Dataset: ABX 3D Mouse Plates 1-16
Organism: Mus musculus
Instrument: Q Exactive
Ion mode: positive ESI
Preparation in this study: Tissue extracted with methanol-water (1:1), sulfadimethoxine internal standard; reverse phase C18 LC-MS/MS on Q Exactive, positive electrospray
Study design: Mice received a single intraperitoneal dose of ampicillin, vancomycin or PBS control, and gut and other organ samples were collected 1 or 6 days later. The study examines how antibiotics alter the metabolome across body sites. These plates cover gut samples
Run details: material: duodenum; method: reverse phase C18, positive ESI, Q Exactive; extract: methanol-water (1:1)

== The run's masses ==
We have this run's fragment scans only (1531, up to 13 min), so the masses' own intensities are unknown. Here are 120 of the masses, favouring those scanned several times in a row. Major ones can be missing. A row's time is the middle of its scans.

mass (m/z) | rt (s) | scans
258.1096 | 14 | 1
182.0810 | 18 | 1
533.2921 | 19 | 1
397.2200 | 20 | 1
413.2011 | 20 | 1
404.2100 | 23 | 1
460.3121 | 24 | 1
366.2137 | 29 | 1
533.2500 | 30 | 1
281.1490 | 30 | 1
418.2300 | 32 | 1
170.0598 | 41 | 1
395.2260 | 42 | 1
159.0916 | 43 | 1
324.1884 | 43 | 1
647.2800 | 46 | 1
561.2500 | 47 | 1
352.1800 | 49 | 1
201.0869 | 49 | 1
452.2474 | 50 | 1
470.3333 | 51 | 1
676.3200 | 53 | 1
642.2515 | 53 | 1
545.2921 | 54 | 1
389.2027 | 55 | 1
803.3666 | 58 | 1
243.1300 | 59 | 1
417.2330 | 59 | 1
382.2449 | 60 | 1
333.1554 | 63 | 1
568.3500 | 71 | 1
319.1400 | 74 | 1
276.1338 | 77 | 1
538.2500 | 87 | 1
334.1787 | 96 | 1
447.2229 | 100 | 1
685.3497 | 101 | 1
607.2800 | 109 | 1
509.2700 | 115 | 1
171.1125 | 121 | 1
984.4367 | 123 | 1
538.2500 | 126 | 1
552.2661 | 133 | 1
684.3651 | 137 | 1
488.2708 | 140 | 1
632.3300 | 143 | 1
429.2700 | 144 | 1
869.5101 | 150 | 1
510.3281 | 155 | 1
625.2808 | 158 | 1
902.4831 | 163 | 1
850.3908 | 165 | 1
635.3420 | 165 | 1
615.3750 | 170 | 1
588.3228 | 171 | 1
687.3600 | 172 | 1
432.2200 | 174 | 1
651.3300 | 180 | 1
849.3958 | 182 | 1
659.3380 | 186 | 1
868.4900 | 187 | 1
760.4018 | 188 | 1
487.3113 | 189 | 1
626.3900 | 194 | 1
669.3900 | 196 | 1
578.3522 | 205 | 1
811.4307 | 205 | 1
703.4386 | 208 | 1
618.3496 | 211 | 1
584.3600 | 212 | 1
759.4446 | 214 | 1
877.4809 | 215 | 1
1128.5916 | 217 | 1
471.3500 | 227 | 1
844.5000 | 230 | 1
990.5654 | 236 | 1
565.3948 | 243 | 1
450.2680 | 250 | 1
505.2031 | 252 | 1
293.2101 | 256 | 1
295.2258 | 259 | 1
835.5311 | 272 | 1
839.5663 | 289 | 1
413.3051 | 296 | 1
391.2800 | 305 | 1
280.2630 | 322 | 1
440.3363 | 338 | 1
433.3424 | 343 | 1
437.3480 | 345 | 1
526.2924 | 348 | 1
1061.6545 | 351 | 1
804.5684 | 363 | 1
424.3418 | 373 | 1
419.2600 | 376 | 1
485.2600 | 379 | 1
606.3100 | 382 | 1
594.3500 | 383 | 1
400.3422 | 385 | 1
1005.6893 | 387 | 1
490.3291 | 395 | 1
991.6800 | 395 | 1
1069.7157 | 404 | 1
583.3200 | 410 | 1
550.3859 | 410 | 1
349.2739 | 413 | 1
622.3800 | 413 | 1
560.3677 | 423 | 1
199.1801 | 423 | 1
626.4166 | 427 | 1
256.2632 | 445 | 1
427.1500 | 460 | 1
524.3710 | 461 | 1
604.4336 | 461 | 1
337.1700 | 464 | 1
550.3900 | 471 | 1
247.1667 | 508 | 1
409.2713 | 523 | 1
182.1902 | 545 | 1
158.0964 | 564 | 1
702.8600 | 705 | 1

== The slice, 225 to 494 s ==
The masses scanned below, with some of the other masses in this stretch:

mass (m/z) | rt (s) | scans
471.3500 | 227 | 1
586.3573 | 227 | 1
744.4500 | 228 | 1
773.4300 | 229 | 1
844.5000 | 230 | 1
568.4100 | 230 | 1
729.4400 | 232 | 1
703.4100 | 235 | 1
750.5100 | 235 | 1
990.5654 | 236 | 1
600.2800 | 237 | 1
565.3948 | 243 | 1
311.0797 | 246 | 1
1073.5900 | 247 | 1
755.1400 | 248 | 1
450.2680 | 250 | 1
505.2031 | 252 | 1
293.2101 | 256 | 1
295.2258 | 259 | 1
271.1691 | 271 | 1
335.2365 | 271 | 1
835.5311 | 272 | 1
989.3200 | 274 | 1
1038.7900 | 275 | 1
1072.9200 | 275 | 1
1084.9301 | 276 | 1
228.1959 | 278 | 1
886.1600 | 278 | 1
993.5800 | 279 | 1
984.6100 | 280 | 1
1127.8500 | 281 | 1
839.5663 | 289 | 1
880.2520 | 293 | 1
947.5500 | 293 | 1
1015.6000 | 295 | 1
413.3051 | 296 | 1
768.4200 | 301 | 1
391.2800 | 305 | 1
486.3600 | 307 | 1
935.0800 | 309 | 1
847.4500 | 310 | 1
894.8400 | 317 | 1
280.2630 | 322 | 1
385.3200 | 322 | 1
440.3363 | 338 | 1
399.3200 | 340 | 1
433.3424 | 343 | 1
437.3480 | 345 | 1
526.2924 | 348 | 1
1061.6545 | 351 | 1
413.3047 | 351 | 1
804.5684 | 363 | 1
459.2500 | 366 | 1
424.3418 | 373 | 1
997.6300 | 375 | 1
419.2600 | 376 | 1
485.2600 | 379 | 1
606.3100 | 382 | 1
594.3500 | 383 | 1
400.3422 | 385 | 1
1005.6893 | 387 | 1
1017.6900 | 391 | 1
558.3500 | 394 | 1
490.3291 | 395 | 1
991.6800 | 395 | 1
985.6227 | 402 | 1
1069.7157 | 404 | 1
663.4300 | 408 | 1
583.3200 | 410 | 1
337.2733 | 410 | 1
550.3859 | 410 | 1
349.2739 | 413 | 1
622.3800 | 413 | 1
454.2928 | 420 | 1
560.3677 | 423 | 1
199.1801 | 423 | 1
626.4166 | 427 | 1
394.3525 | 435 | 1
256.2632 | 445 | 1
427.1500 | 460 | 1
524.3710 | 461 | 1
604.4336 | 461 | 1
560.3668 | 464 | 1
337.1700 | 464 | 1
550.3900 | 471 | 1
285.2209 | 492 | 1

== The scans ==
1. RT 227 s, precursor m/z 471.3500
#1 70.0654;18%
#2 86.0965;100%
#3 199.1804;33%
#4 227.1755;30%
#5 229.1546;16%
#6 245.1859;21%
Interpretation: By mass alone: 86.0965 C5H12N+, 70.0654 C4H8N+. Commonly read as 70.0654 (proline immonium), though other structures fit.

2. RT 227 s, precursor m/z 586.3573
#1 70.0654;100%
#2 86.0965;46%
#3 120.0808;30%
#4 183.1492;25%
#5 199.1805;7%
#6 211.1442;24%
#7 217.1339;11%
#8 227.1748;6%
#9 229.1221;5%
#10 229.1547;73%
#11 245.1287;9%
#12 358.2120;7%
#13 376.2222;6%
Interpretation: Ion C31H48N5O6+, likely [M+H]+ of C31H47N5O6; structure open. (p = 0.99).
Fragment ions: 70.0654 C4H8N+; 86.0965 C5H12N+; 120.0808 C8H10N+; 183.1492 C10H19N2O+; 199.1805 C11H23N2O+; 211.1442 C11H19N2O2+; 217.1339 C13H17N2O+; 227.1748 C12H23N2O2+; 229.1221 C15H17O2+; 229.1547 C11H21N2O3+; 245.1287 C14H17N2O2+; 358.2120 C20H28N3O3+; 376.2222 C20H30N3O4+

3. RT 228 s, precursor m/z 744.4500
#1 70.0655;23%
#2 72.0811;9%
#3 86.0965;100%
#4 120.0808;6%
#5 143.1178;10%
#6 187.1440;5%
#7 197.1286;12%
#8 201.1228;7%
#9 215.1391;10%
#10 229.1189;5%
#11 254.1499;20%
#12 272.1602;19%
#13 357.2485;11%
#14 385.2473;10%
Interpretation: By mass alone: 143.1178 C7H15N2O+, 120.0808 C8H10N+, 86.0965 C5H12N+, 72.0811 C4H10N+, 70.0655 C4H8N+. Commonly read as 86.0965 (leucine or isoleucine immonium), 70.0655 (proline immonium), though other structures fit.

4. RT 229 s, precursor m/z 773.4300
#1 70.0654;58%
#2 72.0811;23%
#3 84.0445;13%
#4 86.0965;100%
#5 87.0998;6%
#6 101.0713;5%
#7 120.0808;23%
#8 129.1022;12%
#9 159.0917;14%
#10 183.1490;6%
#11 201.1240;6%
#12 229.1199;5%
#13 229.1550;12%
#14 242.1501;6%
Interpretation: By mass alone: 159.0917 C10H11N2+, 120.0808 C8H10N+, 101.0713 C4H9N2O+, 86.0965 C5H12N+, 84.0445 C4H6NO+, 72.0811 C4H10N+, 70.0654 C4H8N+. Commonly read as 120.0808 (phenylalanine immonium), 86.0965 (leucine or isoleucine immonium), 70.0654 (proline immonium), though other structures fit.

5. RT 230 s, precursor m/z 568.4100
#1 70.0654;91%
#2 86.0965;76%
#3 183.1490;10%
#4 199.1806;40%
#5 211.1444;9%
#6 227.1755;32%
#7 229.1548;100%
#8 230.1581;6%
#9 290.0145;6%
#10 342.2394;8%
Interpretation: Ion C29H54N5O6+, likely [M+H]+ of C29H53N5O6; structure open. (p = 0.97).
Fragment ions: 70.0654 C4H8N+; 86.0965 C5H12N+; 183.1490 C10H19N2O+; 199.1806 C11H23N2O+; 211.1444 C11H19N2O2+; 227.1755 C12H23N2O2+; 229.1548 C11H21N2O3+; 342.2394 C17H32N3O4+

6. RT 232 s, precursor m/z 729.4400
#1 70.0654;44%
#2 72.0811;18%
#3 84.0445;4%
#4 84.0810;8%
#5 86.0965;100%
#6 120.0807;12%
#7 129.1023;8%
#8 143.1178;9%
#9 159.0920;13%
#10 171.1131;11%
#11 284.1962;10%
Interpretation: By mass alone: 171.1131 C8H15N2O2+, 159.0920 C10H11N2+, 143.1178 C7H15N2O+, 120.0807 C8H10N+, 86.0965 C5H12N+, 84.0810 C5H10N+, 72.0811 C4H10N+, 70.0654 C4H8N+. Commonly read as 86.0965 (leucine or isoleucine immonium), 70.0654 (proline immonium), though other structures fit.

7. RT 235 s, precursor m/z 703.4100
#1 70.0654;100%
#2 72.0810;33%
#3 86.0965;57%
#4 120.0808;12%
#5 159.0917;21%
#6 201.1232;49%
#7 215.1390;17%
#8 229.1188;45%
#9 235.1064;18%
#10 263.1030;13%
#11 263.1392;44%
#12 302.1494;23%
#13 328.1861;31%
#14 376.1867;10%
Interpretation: By mass alone: 159.0917 C10H11N2+, 120.0808 C8H10N+, 86.0965 C5H12N+, 72.0810 C4H10N+, 70.0654 C4H8N+. Commonly read as 159.0917 (tryptophan immonium), 86.0965 (leucine or isoleucine immonium), 70.0654 (proline immonium), though other structures fit.

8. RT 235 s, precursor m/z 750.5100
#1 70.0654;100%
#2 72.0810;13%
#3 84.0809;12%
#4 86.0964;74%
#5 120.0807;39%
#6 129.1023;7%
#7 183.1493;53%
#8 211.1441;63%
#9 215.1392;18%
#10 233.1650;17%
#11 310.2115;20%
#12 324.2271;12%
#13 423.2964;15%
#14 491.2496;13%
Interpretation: By mass alone: 120.0807 C8H10N+, 86.0964 C5H12N+, 84.0809 C5H10N+, 72.0810 C4H10N+, 70.0654 C4H8N+. Commonly read as 120.0807 (phenylalanine immonium), 86.0964 (leucine or isoleucine immonium), 70.0654 (proline immonium), though other structures fit. Tentative formulas, best first: C37H72N3O12+, score 0.26.

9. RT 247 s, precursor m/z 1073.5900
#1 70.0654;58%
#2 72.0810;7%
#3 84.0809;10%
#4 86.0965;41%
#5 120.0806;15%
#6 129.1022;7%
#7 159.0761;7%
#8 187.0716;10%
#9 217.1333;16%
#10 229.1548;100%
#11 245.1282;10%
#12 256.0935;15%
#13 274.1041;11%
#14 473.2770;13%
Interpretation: By mass alone: 159.0761 C6H11N2O3+, 120.0806 C8H10N+, 86.0965 C5H12N+, 84.0809 C5H10N+, 72.0810 C4H10N+, 70.0654 C4H8N+. Commonly read as 86.0965 (leucine or isoleucine immonium), 70.0654 (proline immonium), though other structures fit.

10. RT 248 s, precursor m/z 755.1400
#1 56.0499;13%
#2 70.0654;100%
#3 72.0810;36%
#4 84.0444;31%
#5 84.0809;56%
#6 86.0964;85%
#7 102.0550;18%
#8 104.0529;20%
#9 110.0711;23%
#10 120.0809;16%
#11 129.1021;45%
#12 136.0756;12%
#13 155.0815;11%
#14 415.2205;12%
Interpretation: Best formula C22H34N4O23S as [M+H]+; not identified further.
Fragment ions: 56.0499 C3H6N+; 70.0654 C4H8N+; 72.0810 C4H10N+; 84.0444 C4H6NO+; 84.0809 C5H10N+; 86.0964 C5H12N+; 102.0550 C4H8NO2+; 104.0529 C4H10NS+; 110.0711 C5H8N3+; 120.0809 C8H10N+; 136.0756 C8H10NO+; 155.0815 C7H11N2O2+

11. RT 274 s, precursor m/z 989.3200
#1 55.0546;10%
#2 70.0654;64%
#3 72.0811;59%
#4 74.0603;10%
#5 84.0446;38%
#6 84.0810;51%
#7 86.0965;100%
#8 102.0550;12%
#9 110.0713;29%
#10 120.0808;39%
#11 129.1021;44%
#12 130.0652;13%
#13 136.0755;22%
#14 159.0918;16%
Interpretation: By mass alone: 159.0918 C10H11N2+, 136.0755 C8H10NO+, 130.0652 C9H8N+, 120.0808 C8H10N+, 110.0713 C5H8N3+, 102.0550 C4H8NO2+, 86.0965 C5H12N+, 84.0810 C5H10N+, 84.0446 C4H6NO+, 74.0603 C3H8NO+, 72.0811 C4H10N+, 70.0654 C4H8N+, 55.0546 C4H7+. Commonly read as 159.0918 (tryptophan immonium), 136.0755 (tyrosine immonium), 120.0808 (phenylalanine immonium), though other structures fit.

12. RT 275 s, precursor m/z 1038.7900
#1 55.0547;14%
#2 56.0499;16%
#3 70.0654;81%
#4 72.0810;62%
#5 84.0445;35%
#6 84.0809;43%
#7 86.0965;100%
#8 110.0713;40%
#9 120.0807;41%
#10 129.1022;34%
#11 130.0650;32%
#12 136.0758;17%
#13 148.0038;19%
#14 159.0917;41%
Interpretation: By mass alone: 159.0917 C10H11N2+, 136.0758 C8H10NO+, 130.0650 C9H8N+, 120.0807 C8H10N+, 110.0713 C5H8N3+, 86.0965 C5H12N+, 84.0809 C5H10N+, 84.0445 C4H6NO+, 72.0810 C4H10N+, 70.0654 C4H8N+, 56.0499 C3H6N+, 55.0547 C4H7+. Commonly read as 159.0917 (tryptophan immonium), 136.0758 (tyrosine immonium), 130.0650 (indole methylene), though other structures fit.

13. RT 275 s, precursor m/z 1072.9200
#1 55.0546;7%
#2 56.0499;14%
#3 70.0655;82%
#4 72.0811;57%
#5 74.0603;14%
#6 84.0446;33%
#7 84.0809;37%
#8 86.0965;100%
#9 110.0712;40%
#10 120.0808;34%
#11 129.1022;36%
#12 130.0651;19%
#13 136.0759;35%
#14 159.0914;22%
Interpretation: By mass alone: 159.0914 C10H11N2+, 136.0759 C8H10NO+, 130.0651 C9H8N+, 120.0808 C8H10N+, 110.0712 C5H8N3+, 86.0965 C5H12N+, 84.0809 C5H10N+, 84.0446 C4H6NO+, 74.0603 C3H8NO+, 72.0811 C4H10N+, 70.0655 C4H8N+, 56.0499 C3H6N+, 55.0546 C4H7+. Commonly read as 159.0914 (tryptophan immonium), 136.0759 (tyrosine immonium), 130.0651 (indole methylene), though other structures fit.

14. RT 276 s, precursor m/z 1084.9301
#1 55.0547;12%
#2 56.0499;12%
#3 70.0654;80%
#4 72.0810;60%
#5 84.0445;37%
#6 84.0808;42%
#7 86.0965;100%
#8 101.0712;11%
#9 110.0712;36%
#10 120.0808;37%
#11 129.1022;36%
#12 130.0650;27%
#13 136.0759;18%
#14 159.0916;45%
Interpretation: By mass alone: 159.0916 C10H11N2+, 136.0759 C8H10NO+, 130.0650 C9H8N+, 120.0808 C8H10N+, 110.0712 C5H8N3+, 101.0712 C4H9N2O+, 86.0965 C5H12N+, 84.0808 C5H10N+, 84.0445 C4H6NO+, 72.0810 C4H10N+, 70.0654 C4H8N+, 56.0499 C3H6N+, 55.0547 C4H7+. Commonly read as 159.0916 (tryptophan immonium), 136.0759 (tyrosine immonium), 130.0650 (indole methylene), though other structures fit.

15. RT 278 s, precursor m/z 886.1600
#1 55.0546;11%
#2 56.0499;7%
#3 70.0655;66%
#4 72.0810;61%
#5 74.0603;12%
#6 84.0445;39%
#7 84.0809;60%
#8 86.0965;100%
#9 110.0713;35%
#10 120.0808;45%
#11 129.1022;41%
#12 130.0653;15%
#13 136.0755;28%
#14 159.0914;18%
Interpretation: By mass alone: 159.0914 C10H11N2+, 136.0755 C8H10NO+, 130.0653 C9H8N+, 120.0808 C8H10N+, 110.0713 C5H8N3+, 86.0965 C5H12N+, 84.0809 C5H10N+, 84.0445 C4H6NO+, 74.0603 C3H8NO+, 72.0810 C4H10N+, 70.0655 C4H8N+, 56.0499 C3H6N+, 55.0546 C4H7+. Commonly read as 159.0914 (tryptophan immonium), 136.0755 (tyrosine immonium), 130.0653 (indole methylene), though other structures fit.

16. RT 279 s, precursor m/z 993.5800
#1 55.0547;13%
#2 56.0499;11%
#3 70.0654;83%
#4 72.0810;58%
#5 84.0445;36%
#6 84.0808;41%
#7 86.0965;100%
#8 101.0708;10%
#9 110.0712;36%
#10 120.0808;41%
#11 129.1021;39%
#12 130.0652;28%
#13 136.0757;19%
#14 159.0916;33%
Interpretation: By mass alone: 159.0916 C10H11N2+, 136.0757 C8H10NO+, 130.0652 C9H8N+, 120.0808 C8H10N+, 110.0712 C5H8N3+, 101.0708 C4H9N2O+, 86.0965 C5H12N+, 84.0808 C5H10N+, 84.0445 C4H6NO+, 72.0810 C4H10N+, 70.0654 C4H8N+, 56.0499 C3H6N+, 55.0547 C4H7+. Commonly read as 159.0916 (tryptophan immonium), 136.0757 (tyrosine immonium), 130.0652 (indole methylene), though other structures fit.

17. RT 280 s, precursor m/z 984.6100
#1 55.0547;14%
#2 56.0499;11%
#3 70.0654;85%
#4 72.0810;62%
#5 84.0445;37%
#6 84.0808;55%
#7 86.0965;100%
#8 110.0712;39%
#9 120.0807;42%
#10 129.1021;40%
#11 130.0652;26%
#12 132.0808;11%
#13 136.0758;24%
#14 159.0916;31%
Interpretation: By mass alone: 159.0916 C10H11N2+, 136.0758 C8H10NO+, 132.0808 C9H10N+, 130.0652 C9H8N+, 120.0807 C8H10N+, 110.0712 C5H8N3+, 86.0965 C5H12N+, 84.0808 C5H10N+, 84.0445 C4H6NO+, 72.0810 C4H10N+, 70.0654 C4H8N+, 56.0499 C3H6N+, 55.0547 C4H7+. Commonly read as 159.0916 (tryptophan immonium), 136.0758 (tyrosine immonium), 130.0652 (indole methylene), though other structures fit.

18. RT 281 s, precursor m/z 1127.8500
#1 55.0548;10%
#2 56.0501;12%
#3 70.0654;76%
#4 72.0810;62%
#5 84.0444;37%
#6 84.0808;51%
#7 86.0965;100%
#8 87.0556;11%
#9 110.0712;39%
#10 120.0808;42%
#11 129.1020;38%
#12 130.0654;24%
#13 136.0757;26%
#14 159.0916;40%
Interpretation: By mass alone: 159.0916 C10H11N2+, 136.0757 C8H10NO+, 130.0654 C9H8N+, 120.0808 C8H10N+, 110.0712 C5H8N3+, 87.0556 C3H7N2O+, 86.0965 C5H12N+, 84.0808 C5H10N+, 84.0444 C4H6NO+, 72.0810 C4H10N+, 70.0654 C4H8N+, 56.0501 C3H6N+, 55.0548 C4H7+. Commonly read as 159.0916 (tryptophan immonium), 136.0757 (tyrosine immonium), 130.0654 (indole methylene), though other structures fit.

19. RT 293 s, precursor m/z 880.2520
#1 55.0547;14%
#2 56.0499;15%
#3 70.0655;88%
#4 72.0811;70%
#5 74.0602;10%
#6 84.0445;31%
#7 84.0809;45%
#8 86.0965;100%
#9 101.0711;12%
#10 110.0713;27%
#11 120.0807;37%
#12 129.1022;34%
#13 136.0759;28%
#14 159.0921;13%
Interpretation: By mass alone: 159.0921 C10H11N2+, 136.0759 C8H10NO+, 120.0807 C8H10N+, 110.0713 C5H8N3+, 101.0711 C4H9N2O+, 86.0965 C5H12N+, 84.0809 C5H10N+, 84.0445 C4H6NO+, 74.0602 C3H8NO+, 72.0811 C4H10N+, 70.0655 C4H8N+, 56.0499 C3H6N+, 55.0547 C4H7+. Commonly read as 136.0759 (tyrosine immonium), 120.0807 (phenylalanine immonium), 110.0713 (histidine immonium), though other structures fit.

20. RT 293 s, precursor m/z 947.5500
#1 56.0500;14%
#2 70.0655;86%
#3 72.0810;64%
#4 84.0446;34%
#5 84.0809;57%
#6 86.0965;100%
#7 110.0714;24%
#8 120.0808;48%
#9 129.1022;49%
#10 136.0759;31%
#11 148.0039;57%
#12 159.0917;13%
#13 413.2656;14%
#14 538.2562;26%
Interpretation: By mass alone: 159.0917 C10H11N2+, 136.0759 C8H10NO+, 120.0808 C8H10N+, 110.0714 C5H8N3+, 86.0965 C5H12N+, 84.0809 C5H10N+, 84.0446 C4H6NO+, 72.0810 C4H10N+, 70.0655 C4H8N+, 56.0500 C3H6N+. Commonly read as 136.0759 (tyrosine immonium), 120.0808 (phenylalanine immonium), 110.0714 (histidine immonium), though other structures fit.

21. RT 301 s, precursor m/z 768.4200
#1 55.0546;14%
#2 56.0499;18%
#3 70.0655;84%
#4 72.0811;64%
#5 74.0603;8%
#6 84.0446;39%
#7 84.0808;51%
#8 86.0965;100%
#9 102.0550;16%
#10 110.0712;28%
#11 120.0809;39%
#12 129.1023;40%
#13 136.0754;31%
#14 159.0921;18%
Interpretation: By mass alone: 159.0921 C10H11N2+, 136.0754 C8H10NO+, 120.0809 C8H10N+, 110.0712 C5H8N3+, 102.0550 C4H8NO2+, 86.0965 C5H12N+, 84.0808 C5H10N+, 84.0446 C4H6NO+, 74.0603 C3H8NO+, 72.0811 C4H10N+, 70.0655 C4H8N+, 56.0499 C3H6N+, 55.0546 C4H7+. Commonly read as 159.0921 (tryptophan immonium), 136.0754 (tyrosine immonium), 120.0809 (phenylalanine immonium), though other structures fit.

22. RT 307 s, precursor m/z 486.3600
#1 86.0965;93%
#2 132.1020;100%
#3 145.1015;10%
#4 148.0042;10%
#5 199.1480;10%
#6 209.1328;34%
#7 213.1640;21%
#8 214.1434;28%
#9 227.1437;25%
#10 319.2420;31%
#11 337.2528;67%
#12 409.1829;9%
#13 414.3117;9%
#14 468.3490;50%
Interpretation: [M+H-2H2O]+ of C30H51NO6; probably Leucocholic acid, CC(C)CC(NC(=O)CCC(C)C1CCC2C3C(O)CC4CC(O)CCC4(C)C3CC(O)C12C)C(=O)O or a near isomer. (p = 0.85).
Fragment ions: 86.0965 C5H12N+; 132.1020 C6H14NO2+; 145.1015 C11H13+; 199.1480 C15H19+; 209.1328 C16H17+; 213.1640 C16H21+; 214.1434 C11H20NO3+; 227.1437 C16H19O+; 337.2528 C24H33O+ (C6H15NO3 lost); 468.3490 C30H46NO3+ (H2O lost)
Possible structures for C30H51NO6 [M+H-2H2O]+ (probability): Leucocholic acid, CC(C)CC(NC(=O)CCC(C)C1CCC2C3C(O)CC4CC(O)CCC4(C)C3CC(O)C12C)C(=O)O 47%; Ile-CA, CCC(C)C(NC(=O)CCC(C)C1CCC2C3C(O)CC4CC(O)CCC4(C)C3CC(O)C12C)C(=O)O 21%; something else 32%

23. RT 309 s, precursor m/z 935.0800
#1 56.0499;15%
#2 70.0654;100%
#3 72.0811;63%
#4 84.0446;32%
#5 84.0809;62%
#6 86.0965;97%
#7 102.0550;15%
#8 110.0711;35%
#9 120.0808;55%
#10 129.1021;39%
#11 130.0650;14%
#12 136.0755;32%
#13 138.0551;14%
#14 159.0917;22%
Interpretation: By mass alone: 159.0917 C10H11N2+, 138.0551 C7H8NO2+, 136.0755 C8H10NO+, 130.0650 C9H8N+, 120.0808 C8H10N+, 110.0711 C5H8N3+, 102.0550 C4H8NO2+, 86.0965 C5H12N+, 84.0809 C5H10N+, 84.0446 C4H6NO+, 72.0811 C4H10N+, 70.0654 C4H8N+, 56.0499 C3H6N+. Commonly read as 159.0917 (tryptophan immonium), 136.0755 (tyrosine immonium), 120.0808 (phenylalanine immonium), though other structures fit.

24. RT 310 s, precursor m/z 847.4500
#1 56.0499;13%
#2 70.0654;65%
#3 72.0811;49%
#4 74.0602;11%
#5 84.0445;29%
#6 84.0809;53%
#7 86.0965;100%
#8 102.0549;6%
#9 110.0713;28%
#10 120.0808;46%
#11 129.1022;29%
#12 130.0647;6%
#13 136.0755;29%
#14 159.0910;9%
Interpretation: By mass alone: 159.0910 C10H11N2+, 136.0755 C8H10NO+, 130.0647 C9H8N+, 120.0808 C8H10N+, 110.0713 C5H8N3+, 102.0549 C4H8NO2+, 86.0965 C5H12N+, 84.0809 C5H10N+, 84.0445 C4H6NO+, 74.0602 C3H8NO+, 72.0811 C4H10N+, 70.0654 C4H8N+, 56.0499 C3H6N+. Commonly read as 136.0755 (tyrosine immonium), 120.0808 (phenylalanine immonium), 110.0713 (histidine immonium), though other structures fit.

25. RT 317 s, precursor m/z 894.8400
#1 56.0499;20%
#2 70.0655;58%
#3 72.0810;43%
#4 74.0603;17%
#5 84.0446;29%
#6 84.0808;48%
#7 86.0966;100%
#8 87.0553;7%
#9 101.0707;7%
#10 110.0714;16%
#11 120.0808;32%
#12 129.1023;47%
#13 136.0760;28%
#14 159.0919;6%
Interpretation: By mass alone: 159.0919 C10H11N2+, 136.0760 C8H10NO+, 120.0808 C8H10N+, 110.0714 C5H8N3+, 101.0707 C4H9N2O+, 87.0553 C3H7N2O+, 86.0966 C5H12N+, 84.0808 C5H10N+, 84.0446 C4H6NO+, 74.0603 C3H8NO+, 72.0810 C4H10N+, 70.0655 C4H8N+, 56.0499 C3H6N+. Commonly read as 136.0760 (tyrosine immonium), 120.0808 (phenylalanine immonium), 110.0714 (histidine immonium), though other structures fit.

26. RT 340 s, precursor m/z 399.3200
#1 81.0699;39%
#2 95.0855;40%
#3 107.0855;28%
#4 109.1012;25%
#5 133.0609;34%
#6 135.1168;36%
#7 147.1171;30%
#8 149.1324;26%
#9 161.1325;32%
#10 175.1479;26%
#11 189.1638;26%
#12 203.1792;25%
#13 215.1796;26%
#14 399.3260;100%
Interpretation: [M+H]+ of C22H42N2O4; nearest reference CCCCCCCCCCCCCCCCCC(=O)NC(CC(N)=O)C(=O)O, or a close isomer. Branching and double-bond position are not determined by this spectrum.
Fragment ions: 81.0699 C6H9+; 95.0855 C7H11+; 107.0855 C8H11+; 109.1012 C8H13+; 133.0609 C4H9N2O3+; 135.1168 C10H15+; 147.1171 C11H15+; 149.1324 C11H17+; 161.1325 C12H17+; 175.1479 C13H19+; 189.1638 C14H21+; 203.1792 C15H23+; 215.1796 C16H23+; 399.3260 C22H43N2O4+ precursor

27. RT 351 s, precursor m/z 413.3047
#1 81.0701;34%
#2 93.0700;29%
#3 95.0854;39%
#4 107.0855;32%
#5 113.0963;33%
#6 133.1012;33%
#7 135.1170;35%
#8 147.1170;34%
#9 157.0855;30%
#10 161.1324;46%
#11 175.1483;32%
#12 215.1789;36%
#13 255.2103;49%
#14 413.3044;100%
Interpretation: Level 3: related to the [M+H-2H2O]+ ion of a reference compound, CC(CCC(O)C(C)C(=O)O)C1CCC2C3C(O)CC4CC(O)CCC4(C)C3CCC12C, with -H2 (-2.0157 Da). (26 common, 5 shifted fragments) That gives C27H41O3+. The scaffold is a hypothesis.
Fragment ions: 93.0700 C7H9+; 95.0854 C7H11+; 107.0855 C8H11+; 133.1012 C10H13+; 135.1170 C10H15+; 147.1170 C11H15+; 157.0855 C8H13O3+; 161.1324 C12H17+; 175.1483 C13H19+; 215.1789 C16H23+ (C11H18O3 lost); 255.2103 C19H27+ (C8H14O3 lost); 413.3044 C27H41O3+ precursor

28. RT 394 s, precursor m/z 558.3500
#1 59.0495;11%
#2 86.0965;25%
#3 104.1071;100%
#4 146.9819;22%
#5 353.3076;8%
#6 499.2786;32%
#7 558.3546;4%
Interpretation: Ion C27H54NNaO7P+, likely [M+Na]+ of C27H54NO7P; structure open. (p = 0.96). Likely class: Glycerophospholipids.
Fragment ions: 59.0495 C3H7O+; 86.0965 C5H12N+; 104.1071 C5H14NO+; 146.9819 C2H5NaO4P+; 499.2786 C24H45NaO7P+ (C3H9N lost); 558.3546 C27H54NNaO7P+ precursor

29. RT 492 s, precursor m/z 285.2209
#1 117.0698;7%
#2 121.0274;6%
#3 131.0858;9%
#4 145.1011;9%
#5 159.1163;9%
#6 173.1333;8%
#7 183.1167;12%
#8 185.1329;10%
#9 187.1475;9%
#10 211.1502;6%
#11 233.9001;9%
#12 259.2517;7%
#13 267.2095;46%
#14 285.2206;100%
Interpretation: The ion is C20H29O+.

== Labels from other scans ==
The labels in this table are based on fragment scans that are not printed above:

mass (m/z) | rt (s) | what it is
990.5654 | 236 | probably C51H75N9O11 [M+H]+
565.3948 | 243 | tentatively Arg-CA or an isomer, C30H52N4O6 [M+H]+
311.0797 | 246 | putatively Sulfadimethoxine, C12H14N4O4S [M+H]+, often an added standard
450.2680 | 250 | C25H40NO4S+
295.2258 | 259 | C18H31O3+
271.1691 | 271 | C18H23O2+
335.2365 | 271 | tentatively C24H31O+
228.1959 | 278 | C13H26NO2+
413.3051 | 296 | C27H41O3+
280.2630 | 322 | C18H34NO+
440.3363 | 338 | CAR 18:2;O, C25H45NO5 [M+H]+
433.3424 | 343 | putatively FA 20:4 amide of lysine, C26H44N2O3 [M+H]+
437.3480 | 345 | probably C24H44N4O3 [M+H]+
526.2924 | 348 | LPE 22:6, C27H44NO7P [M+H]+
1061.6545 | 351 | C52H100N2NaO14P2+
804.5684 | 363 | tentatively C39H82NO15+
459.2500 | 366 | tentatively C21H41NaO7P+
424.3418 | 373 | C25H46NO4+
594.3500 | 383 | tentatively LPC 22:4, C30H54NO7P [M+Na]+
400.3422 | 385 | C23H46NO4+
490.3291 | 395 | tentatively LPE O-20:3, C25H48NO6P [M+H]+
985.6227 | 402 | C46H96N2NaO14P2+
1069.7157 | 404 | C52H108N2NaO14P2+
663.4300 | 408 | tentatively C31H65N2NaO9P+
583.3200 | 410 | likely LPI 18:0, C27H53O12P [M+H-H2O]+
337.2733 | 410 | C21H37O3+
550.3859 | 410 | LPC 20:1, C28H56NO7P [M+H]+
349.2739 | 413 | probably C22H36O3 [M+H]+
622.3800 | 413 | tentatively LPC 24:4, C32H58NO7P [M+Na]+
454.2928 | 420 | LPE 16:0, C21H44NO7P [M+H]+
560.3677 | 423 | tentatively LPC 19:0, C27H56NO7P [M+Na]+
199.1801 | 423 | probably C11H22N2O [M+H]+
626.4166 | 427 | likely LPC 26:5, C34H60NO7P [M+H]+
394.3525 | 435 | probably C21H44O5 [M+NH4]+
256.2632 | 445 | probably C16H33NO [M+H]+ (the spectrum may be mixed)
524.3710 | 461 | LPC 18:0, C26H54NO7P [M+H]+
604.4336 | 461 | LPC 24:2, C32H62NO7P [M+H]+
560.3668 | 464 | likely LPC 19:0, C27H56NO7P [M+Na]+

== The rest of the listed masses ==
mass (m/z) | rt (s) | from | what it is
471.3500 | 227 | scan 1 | no label
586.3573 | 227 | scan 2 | probably C31H47N5O6 [M+H]+
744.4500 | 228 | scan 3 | no label
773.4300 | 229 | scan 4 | no label
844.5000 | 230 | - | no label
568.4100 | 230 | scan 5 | probably C29H53N5O6 [M+H]+
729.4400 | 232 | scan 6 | no label
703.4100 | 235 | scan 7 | no label
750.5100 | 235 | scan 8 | no label
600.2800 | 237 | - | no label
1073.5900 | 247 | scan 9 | no label
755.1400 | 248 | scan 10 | probably C22H34N4O23S [M+H]+
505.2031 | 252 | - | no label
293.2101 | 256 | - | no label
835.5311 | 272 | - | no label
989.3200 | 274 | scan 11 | no label
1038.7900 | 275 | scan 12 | no label
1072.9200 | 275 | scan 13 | no label
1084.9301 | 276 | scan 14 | no label
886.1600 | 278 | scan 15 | no label
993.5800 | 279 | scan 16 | no label
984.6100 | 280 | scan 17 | no label
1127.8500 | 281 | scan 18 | no label
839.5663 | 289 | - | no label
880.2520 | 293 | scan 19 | no label
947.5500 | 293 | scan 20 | no label
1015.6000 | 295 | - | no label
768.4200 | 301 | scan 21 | no label
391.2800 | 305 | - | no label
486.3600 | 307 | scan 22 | likely Leucocholic acid or an isomer, C30H51NO6 [M+H-2H2O]+
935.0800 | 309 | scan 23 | no label
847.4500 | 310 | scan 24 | no label
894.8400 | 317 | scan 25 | no label
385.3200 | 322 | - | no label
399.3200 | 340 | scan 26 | tentatively CCCCCCCCCCCCCCCCCC(=O)NC(CC(N)=O)C(=O)O or an isomer, C22H42N2O4 [M+H]+
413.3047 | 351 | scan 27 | C27H41O3+
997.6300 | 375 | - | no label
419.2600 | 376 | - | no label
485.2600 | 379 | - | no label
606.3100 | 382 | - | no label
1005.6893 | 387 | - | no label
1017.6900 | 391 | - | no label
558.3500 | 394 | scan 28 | probably C27H54NO7P [M+Na]+
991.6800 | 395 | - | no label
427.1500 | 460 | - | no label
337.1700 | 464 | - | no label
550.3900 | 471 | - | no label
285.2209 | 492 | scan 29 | probably C20H29O+